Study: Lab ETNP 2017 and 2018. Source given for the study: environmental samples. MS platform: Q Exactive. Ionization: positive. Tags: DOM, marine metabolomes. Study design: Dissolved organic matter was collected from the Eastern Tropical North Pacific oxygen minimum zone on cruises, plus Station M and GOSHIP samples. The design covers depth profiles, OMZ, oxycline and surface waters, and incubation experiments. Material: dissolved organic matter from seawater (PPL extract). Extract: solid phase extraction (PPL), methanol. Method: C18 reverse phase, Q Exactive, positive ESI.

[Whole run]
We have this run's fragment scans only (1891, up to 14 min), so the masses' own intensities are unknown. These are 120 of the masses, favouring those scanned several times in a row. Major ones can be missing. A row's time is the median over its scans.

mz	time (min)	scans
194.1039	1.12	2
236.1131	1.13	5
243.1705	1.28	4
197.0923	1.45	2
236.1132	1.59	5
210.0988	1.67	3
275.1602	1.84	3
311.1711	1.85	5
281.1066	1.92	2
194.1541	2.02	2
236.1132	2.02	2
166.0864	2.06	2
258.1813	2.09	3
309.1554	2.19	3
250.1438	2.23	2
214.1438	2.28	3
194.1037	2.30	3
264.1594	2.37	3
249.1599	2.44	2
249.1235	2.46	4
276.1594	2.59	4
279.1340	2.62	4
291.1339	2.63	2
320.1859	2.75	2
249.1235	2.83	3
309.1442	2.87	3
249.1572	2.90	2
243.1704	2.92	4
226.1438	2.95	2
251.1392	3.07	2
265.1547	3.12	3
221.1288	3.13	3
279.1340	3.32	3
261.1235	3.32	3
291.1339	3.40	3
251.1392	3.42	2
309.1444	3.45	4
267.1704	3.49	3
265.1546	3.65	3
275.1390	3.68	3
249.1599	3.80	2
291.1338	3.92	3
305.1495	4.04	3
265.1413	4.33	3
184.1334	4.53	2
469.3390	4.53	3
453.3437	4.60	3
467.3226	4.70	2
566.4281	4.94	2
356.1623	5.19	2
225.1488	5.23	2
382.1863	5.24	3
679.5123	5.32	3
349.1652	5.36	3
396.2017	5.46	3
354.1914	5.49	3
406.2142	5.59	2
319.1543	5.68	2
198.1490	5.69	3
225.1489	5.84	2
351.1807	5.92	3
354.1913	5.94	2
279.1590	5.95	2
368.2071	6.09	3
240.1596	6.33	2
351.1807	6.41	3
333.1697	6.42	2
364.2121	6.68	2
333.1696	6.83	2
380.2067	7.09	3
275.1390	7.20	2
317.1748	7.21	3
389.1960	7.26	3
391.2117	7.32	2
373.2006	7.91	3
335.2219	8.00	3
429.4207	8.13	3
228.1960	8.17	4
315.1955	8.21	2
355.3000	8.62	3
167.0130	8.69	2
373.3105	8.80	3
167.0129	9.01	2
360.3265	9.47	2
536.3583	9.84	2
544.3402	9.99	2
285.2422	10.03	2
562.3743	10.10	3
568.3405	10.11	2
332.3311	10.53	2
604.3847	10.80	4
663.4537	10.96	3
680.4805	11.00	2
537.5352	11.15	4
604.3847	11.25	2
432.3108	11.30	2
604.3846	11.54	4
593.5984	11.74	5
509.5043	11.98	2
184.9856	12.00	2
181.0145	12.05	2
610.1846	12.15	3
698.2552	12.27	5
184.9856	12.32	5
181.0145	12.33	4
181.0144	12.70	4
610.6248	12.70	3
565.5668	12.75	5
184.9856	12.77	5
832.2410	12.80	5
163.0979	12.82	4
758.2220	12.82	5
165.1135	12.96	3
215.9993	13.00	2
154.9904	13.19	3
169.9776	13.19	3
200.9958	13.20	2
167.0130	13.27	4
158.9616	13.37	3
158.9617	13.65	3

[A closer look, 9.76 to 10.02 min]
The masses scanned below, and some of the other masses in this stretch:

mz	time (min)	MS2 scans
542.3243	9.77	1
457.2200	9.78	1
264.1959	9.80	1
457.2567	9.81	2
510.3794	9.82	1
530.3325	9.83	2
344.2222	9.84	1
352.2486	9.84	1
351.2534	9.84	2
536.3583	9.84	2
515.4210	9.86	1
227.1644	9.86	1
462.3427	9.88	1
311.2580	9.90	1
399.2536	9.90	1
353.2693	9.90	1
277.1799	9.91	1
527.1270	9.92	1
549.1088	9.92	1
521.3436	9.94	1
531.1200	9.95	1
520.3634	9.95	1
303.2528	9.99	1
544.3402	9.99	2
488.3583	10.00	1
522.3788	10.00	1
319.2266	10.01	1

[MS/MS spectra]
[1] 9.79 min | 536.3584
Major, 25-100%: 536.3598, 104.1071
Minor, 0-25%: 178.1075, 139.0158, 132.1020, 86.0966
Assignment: Likely LDGCC 20:5, CCC=CCC=CCC=CCC=CCC=CCCCC(=O)OCC(O)COC(OCC[N+](C)(C)C)C(=O)[O-] or a close isomer (C30H49NO7, [M+H]+). This scan alone may not settle the call.
Candidates for C30H49NO7 [M+H]+, with the chance of each:
  LDGCC 20:5, CCC=CCC=CCC=CCC=CCC=CCCCC(=O)OCC(O)COC(OCC[N+](C)(C)C)C(=O)[O-]: 22%
  something else: 78%
Peaks:
  86.0966 = C5H12N+
  104.1071 = C5H14NO+
  132.1020 = C6H14NO2+
  178.1075 = C7H16NO4+
  536.3598 = precursor

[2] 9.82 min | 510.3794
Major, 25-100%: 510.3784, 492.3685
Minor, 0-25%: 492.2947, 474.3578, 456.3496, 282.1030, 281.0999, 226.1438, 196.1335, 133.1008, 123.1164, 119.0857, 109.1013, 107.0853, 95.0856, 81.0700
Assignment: Ion formula C29H52NO6+; adduct and structure open.
Peaks:
  196.1335 = C11H18NO2+
  474.3578 = C29H48NO4+
  492.3685 = C29H50NO5+
  510.3784 = precursor

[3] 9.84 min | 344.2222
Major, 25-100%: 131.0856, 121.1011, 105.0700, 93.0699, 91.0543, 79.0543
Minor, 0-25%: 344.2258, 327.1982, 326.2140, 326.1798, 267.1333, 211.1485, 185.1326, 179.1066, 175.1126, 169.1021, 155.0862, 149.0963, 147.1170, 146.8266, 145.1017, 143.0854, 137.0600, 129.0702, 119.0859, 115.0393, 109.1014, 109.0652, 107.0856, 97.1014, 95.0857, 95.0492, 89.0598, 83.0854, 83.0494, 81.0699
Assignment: Ion formula C21H30NO3+; adduct and structure open.
Peaks:
  79.0543 = C6H7+
  81.0699 = C6H9+
  83.0494 = C5H7O+
  83.0854 = C6H11+
  91.0543 = C7H7+
  93.0699 = C7H9+
  95.0492 = C6H7O+
  95.0857 = C7H11+
  97.1014 = C7H13+
  105.0700 = C8H9+
  107.0856 = C8H11+
  109.0652 = C7H9O+
  109.1014 = C8H13+
  115.0393 = C5H7O3+
  119.0859 = C9H11+
  129.0702 = C10H9+
  131.0856 = C10H11+
  137.0600 = C8H9O2+
  143.0854 = C11H11+
  145.1017 = C11H13+
  147.1170 = C11H15+
  149.0963 = C10H13O+
  155.0862 = C12H11+
  169.1021 = C13H13+
  175.1126 = C12H15O+
  185.1326 = C14H17+
  344.2258 = precursor

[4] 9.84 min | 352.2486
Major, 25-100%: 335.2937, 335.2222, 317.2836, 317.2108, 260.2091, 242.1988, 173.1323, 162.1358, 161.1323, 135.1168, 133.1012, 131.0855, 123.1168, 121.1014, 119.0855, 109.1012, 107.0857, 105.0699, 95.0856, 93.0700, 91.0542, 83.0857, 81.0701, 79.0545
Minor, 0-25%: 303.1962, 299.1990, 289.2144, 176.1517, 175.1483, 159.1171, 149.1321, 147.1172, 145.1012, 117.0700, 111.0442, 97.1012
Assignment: Ion C20H34NO4+, likely [M+NH4]+ of C20H30O4; structure open.
Peaks:
  79.0545 = C6H7+
  81.0701 = C6H9+
  83.0857 = C6H11+
  91.0542 = C7H7+
  93.0700 = C7H9+
  95.0856 = C7H11+
  97.1012 = C7H13+
  105.0699 = C8H9+
  107.0857 = C8H11+
  109.1012 = C8H13+
  111.0442 = C6H7O2+
  117.0700 = C9H9+
  119.0855 = C9H11+
  123.1168 = C9H15+
  131.0855 = C10H11+
  135.1168 = C10H15+
  145.1012 = C11H13+
  147.1172 = C11H15+
  149.1321 = C11H17+
  159.1171 = C12H15+
  161.1323 = C12H17+
  173.1323 = C13H17+
  175.1483 = C13H19+
  303.1962 = C19H27O3+
  317.2108 = C20H29O3+
  335.2222 = C20H31O4+

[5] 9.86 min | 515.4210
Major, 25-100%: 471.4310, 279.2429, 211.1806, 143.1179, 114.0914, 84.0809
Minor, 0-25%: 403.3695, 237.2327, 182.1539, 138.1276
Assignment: Ion C32H55N2O3+, likely [M+H]+ of C32H54N2O3; structure open.
Peaks:
  84.0809 = C5H10N+
  114.0914 = C6H12NO+
  138.1276 = C9H16N+
  143.1179 = C7H15N2O+
  182.1539 = C11H20NO+
  211.1806 = C12H23N2O+
  279.2429 = C17H31N2O+
  403.3695 = C26H47N2O+
  471.4310 = C31H55N2O+

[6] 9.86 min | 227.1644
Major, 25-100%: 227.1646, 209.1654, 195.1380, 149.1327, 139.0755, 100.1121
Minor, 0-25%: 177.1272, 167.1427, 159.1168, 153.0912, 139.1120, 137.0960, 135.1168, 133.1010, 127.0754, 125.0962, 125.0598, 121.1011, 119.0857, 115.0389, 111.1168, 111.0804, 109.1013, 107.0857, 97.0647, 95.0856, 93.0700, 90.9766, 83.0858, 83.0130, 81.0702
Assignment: Ion C13H23O3+, likely [M+H]+ of C13H22O3; structure open.
Peaks:
  81.0702 = C6H9+
  83.0130 = C4H3O2+
  83.0858 = C6H11+
  93.0700 = C7H9+
  95.0856 = C7H11+
  97.0647 = C6H9O+
  107.0857 = C8H11+
  109.1013 = C8H13+
  111.0804 = C7H11O+
  111.1168 = C8H15+
  115.0389 = C5H7O3+
  119.0857 = C9H11+
  125.0598 = C7H9O2+
  125.0962 = C8H13O+
  127.0754 = C7H11O2+
  135.1168 = C10H15+
  137.0960 = C9H13O+
  139.0755 = C8H11O2+
  139.1120 = C9H15O+
  149.1327 = C11H17+
  153.0912 = C9H13O2+
  159.1168 = C12H15+
  167.1427 = C11H19O+
  177.1272 = C12H17O+
  195.1380 = C12H19O2+
  227.1646 = precursor

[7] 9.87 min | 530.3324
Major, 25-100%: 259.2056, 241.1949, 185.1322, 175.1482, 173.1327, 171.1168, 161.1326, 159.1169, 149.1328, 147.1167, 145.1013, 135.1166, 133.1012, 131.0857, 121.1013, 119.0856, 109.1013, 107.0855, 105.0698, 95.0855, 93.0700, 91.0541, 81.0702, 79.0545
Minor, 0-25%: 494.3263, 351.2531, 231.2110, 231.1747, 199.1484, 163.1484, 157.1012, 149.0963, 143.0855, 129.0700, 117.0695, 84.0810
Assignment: Ion formula C27H48NO9+; adduct and structure open.
Peaks:
  79.0545 = C6H7+
  81.0702 = C6H9+
  91.0541 = C7H7+
  93.0700 = C7H9+
  95.0855 = C7H11+
  105.0698 = C8H9+
  107.0855 = C8H11+
  109.1013 = C8H13+
  117.0695 = C9H9+
  119.0856 = C9H11+
  129.0700 = C10H9+
  131.0857 = C10H11+
  135.1166 = C10H15+
  143.0855 = C11H11+
  145.1013 = C11H13+
  147.1167 = C11H15+
  149.0963 = C10H13O+
  149.1328 = C11H17+
  157.1012 = C12H13+
  159.1169 = C12H15+
  161.1326 = C12H17+
  163.1484 = C12H19+
  171.1168 = C13H15+
  173.1327 = C13H17+
  175.1482 = C13H19+
  185.1322 = C14H17+
  199.1484 = C15H19+
  231.1747 = C16H23O+
  231.2110 = C17H27+
  241.1949 = C18H25+
  259.2056 = C18H27O+
  351.2531 = C21H35O4+

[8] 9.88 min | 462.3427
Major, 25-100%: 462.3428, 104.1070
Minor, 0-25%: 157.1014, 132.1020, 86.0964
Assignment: Tentatively LDGCC 14:0, CCCCCCCCCCCCCC(=O)OCC(O)COC(OCC[N+](C)(C)C)C(=O)[O-] or a related isomer (C24H47NO7, [M+H]+).
Peaks:
  104.1070 = C5H14NO+
  132.1020 = C6H14NO2+
  462.3428 = precursor

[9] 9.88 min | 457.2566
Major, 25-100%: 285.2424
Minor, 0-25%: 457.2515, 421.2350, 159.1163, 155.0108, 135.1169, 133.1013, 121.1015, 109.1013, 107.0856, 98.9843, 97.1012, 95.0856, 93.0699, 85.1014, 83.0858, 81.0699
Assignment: Probably LPG 14:0, C20H41O9P, as [M+H]+.
Peaks:
  81.0699 = C6H9+
  85.1014 = C6H13+
  93.0699 = C7H9+
  95.0856 = C7H11+
  97.1012 = C7H13+
  98.9843 = H4O4P+
  107.0856 = C8H11+
  109.1013 = C8H13+
  135.1169 = C10H15+
  155.0108 = C3H8O5P+
  285.2424 = C17H33O3+
  421.2350 = C20H38O7P+
  457.2515 = precursor

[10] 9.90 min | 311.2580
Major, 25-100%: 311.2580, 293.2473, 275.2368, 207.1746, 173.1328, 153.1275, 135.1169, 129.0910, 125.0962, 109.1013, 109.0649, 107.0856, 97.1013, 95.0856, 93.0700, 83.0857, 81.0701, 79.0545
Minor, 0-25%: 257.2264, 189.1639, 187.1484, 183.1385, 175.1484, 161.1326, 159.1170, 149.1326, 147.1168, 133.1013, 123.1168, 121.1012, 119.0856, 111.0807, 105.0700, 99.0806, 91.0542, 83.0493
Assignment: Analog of FA 20:2; mass difference +1.9793, +O -CH2. 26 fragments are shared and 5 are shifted. Ion C19H35O3+, neutral C19H34O3. Treat the relationship as a lead only.
Peaks:
  79.0545 = C6H7+
  81.0701 = C6H9+
  83.0493 = C5H7O+
  83.0857 = C6H11+
  91.0542 = C7H7+
  93.0700 = C7H9+
  95.0856 = C7H11+
  97.1013 = C7H13+
  99.0806 = C6H11O+
  105.0700 = C8H9+
  107.0856 = C8H11+
  109.0649 = C7H9O+
  109.1013 = C8H13+
  111.0807 = C7H11O+
  119.0856 = C9H11+
  123.1168 = C9H15+
  125.0962 = C8H13O+
  135.1169 = C10H15+
  147.1168 = C11H15+
  149.1326 = C11H17+
  153.1275 = C10H17O+
  161.1326 = C12H17+
  275.2368 = C19H31O+
  293.2473 = C19H33O2+
  311.2580 = precursor

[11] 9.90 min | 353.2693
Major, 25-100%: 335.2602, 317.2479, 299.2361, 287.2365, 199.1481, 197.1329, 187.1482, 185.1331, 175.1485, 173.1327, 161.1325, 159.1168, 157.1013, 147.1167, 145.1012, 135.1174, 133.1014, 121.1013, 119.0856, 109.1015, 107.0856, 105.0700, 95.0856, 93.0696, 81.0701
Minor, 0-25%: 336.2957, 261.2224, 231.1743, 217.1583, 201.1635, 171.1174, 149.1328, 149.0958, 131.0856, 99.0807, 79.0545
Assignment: Ion C21H37O4+, likely [M+H]+ of C21H36O4; structure open.
Peaks:
  79.0545 = C6H7+
  81.0701 = C6H9+
  93.0696 = C7H9+
  95.0856 = C7H11+
  99.0807 = C6H11O+
  105.0700 = C8H9+
  107.0856 = C8H11+
  109.1015 = C8H13+
  119.0856 = C9H11+
  131.0856 = C10H11+
  135.1174 = C10H15+
  145.1012 = C11H13+
  147.1167 = C11H15+
  149.0958 = C10H13O+
  149.1328 = C11H17+
  157.1013 = C12H13+
  159.1168 = C12H15+
  161.1325 = C12H17+
  171.1174 = C13H15+
  173.1327 = C13H17+
  175.1485 = C13H19+
  185.1331 = C14H17+
  187.1482 = C14H19+
  261.2224 = C18H29O+
  287.2365 = C20H31O+
  299.2361 = C21H31O+
  317.2479 = C21H33O2+

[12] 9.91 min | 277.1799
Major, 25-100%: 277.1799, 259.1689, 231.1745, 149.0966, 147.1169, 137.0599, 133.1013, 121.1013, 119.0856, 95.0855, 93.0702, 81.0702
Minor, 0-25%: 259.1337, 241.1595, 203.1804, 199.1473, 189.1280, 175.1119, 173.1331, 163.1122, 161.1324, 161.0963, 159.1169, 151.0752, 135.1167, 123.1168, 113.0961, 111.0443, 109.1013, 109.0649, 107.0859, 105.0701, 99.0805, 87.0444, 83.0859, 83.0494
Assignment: Ion formula C17H25O3+; adduct and structure open.
Peaks:
  81.0702 = C6H9+
  83.0494 = C5H7O+
  83.0859 = C6H11+
  87.0444 = C4H7O2+
  93.0702 = C7H9+
  95.0855 = C7H11+
  99.0805 = C6H11O+
  105.0701 = C8H9+
  107.0859 = C8H11+
  109.0649 = C7H9O+
  109.1013 = C8H13+
  111.0443 = C6H7O2+
  113.0961 = C7H13O+
  119.0856 = C9H11+
  123.1168 = C9H15+
  135.1167 = C10H15+
  137.0599 = C8H9O2+
  147.1169 = C11H15+
  149.0966 = C10H13O+
  151.0752 = C9H11O2+
  159.1169 = C12H15+
  161.0963 = C11H13O+
  161.1324 = C12H17+
  163.1122 = C11H15O+
  173.1331 = C13H17+
  175.1119 = C12H15O+
  189.1280 = C13H17O+
  199.1473 = C15H19+
  203.1804 = C15H23+
  231.1745 = C16H23O+
  241.1595 = C17H21O+
  259.1689 = C17H23O2+
  277.1799 = precursor

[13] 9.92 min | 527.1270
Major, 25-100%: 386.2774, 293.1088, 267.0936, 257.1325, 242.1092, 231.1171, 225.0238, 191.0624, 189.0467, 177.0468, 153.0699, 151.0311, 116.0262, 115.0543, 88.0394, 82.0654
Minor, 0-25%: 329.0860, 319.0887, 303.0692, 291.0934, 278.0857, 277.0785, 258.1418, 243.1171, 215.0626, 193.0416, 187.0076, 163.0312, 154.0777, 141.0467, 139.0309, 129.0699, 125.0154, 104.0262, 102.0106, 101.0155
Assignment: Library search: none. Formula: undetermined. By mass alone: 129.0699 C10H9+, 115.0543 C9H7+, 88.0394 C3H6NO2+, 82.0654 C5H8N+.

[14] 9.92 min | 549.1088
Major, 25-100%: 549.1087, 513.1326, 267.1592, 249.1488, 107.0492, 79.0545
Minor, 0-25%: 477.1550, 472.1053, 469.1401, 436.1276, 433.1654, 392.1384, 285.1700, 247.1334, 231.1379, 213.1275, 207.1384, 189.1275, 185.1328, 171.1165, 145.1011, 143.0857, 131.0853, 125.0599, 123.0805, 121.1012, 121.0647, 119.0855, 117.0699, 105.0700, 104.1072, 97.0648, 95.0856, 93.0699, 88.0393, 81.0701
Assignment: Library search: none. Formula: undetermined. Neutral losses: HCl to 513.1326. By mass alone: 171.1165 C13H15+, 145.1011 C11H13+, 143.0857 C11H11+, 131.0853 C10H11+, 125.0599 C7H9O2+, 123.0805 C8H11O+, 121.0647 C8H9O+, 119.0855 C9H11+, 117.0699 C9H9+, 107.0492 C7H7O+, 105.0700 C8H9+, 104.1072 C5H14NO+, 97.0648 C6H9O+, 95.0856 C7H11+, 93.0699 C7H9+, 88.0393 C3H6NO2+, 81.0701 C6H9+, 79.0545 C6H7+.

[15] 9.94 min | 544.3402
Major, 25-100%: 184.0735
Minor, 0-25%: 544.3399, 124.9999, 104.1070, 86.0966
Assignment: LPC 20:4, C28H50NO7P, [M+H]+; lysophosphatidylcholine by its class-specific fragments. Double-bond position and branching are not determined.
Peaks:
  86.0966 = C5H12N+
  104.1070 = C5H14NO+
  124.9999 = C2H6O4P+
  184.0735 = C5H15NO4P+
  544.3399 = precursor

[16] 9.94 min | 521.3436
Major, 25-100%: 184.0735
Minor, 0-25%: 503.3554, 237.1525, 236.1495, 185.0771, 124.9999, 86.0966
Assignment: A weak lead: LPC 18:2, C26H50NO7P, [M+H]+. What was isolated is the M+1 isotope of that ion.

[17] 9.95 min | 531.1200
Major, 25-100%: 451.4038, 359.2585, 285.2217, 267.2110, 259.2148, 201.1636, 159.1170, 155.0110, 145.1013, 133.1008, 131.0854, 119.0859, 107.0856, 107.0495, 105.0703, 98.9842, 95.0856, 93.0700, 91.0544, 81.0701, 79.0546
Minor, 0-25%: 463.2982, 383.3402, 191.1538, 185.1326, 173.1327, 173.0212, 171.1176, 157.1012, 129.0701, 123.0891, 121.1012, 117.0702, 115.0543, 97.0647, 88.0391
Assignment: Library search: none. Formula: undetermined. By mass alone: 173.1327 C13H17+, 159.1170 C12H15+, 157.1012 C12H13+, 145.1013 C11H13+, 131.0854 C10H11+, 129.0701 C10H9+, 119.0859 C9H11+, 117.0702 C9H9+, 115.0543 C9H7+, 107.0856 C8H11+, 107.0495 C7H7O+, 105.0703 C8H9+, 97.0647 C6H9O+, 95.0856 C7H11+, 93.0700 C7H9+, 91.0544 C7H7+, 88.0391 C3H6NO2+, 81.0701 C6H9+, 79.0546 C6H7+.

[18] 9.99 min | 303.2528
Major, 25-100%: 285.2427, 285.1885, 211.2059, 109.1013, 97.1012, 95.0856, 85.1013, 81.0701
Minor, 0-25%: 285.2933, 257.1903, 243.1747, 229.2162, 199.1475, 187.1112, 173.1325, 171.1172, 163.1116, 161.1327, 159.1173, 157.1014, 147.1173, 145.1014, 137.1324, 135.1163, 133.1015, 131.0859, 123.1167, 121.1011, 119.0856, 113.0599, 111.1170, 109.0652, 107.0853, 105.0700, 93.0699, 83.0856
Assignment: A weak lead: MG 14:0, C17H34O4, [M+H]+.
Peaks:
  81.0701 = C6H9+
  83.0856 = C6H11+
  85.1013 = C6H13+
  93.0699 = C7H9+
  95.0856 = C7H11+
  97.1012 = C7H13+
  105.0700 = C8H9+
  107.0853 = C8H11+
  109.0652 = C7H9O+
  109.1013 = C8H13+
  111.1170 = C8H15+
  113.0599 = C6H9O2+
  119.0856 = C9H11+
  123.1167 = C9H15+
  131.0859 = C10H11+
  135.1163 = C10H15+
  137.1324 = C10H17+
  145.1014 = C11H13+
  147.1173 = C11H15+
  159.1173 = C12H15+
  161.1327 = C12H17+
  163.1116 = C11H15O+
  211.2059 = C14H27O+
  229.2162 = C14H29O2+
  285.2427 = C17H33O3+

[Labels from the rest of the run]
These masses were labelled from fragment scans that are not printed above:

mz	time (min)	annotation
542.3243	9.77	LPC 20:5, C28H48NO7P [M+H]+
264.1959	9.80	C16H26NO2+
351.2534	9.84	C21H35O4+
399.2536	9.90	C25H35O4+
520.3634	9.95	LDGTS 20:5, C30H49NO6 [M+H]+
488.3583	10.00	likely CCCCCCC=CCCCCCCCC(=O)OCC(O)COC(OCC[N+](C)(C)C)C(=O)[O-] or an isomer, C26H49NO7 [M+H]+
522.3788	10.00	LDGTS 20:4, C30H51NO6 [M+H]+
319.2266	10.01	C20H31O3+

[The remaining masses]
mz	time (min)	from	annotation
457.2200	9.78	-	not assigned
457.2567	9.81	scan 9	likely LPG 14:0, C20H41O9P [M+H]+
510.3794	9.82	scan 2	C29H52NO6+
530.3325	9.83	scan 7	C27H48NO9+
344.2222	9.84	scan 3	C21H30NO3+
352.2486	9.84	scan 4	probably C20H30O4 [M+NH4]+
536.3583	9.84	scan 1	likely LDGCC 20:5 or an isomer, C30H49NO7 [M+H]+
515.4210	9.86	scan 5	probably C32H54N2O3 [M+H]+
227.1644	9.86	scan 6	probably C13H22O3 [M+H]+
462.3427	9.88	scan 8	tentatively LDGCC 14:0 or an isomer, C24H47NO7 [M+H]+
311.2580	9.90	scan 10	C19H35O3+
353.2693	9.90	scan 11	probably C21H36O4 [M+H]+
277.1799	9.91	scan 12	C17H25O3+
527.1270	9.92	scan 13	not assigned
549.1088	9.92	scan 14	not assigned
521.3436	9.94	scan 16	perhaps an isotope peak of C26H51NO7P+
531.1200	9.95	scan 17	not assigned
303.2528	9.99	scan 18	tentatively MG 14:0, C17H34O4 [M+H]+
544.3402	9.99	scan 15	LPC 20:4, C28H50NO7P [M+H]+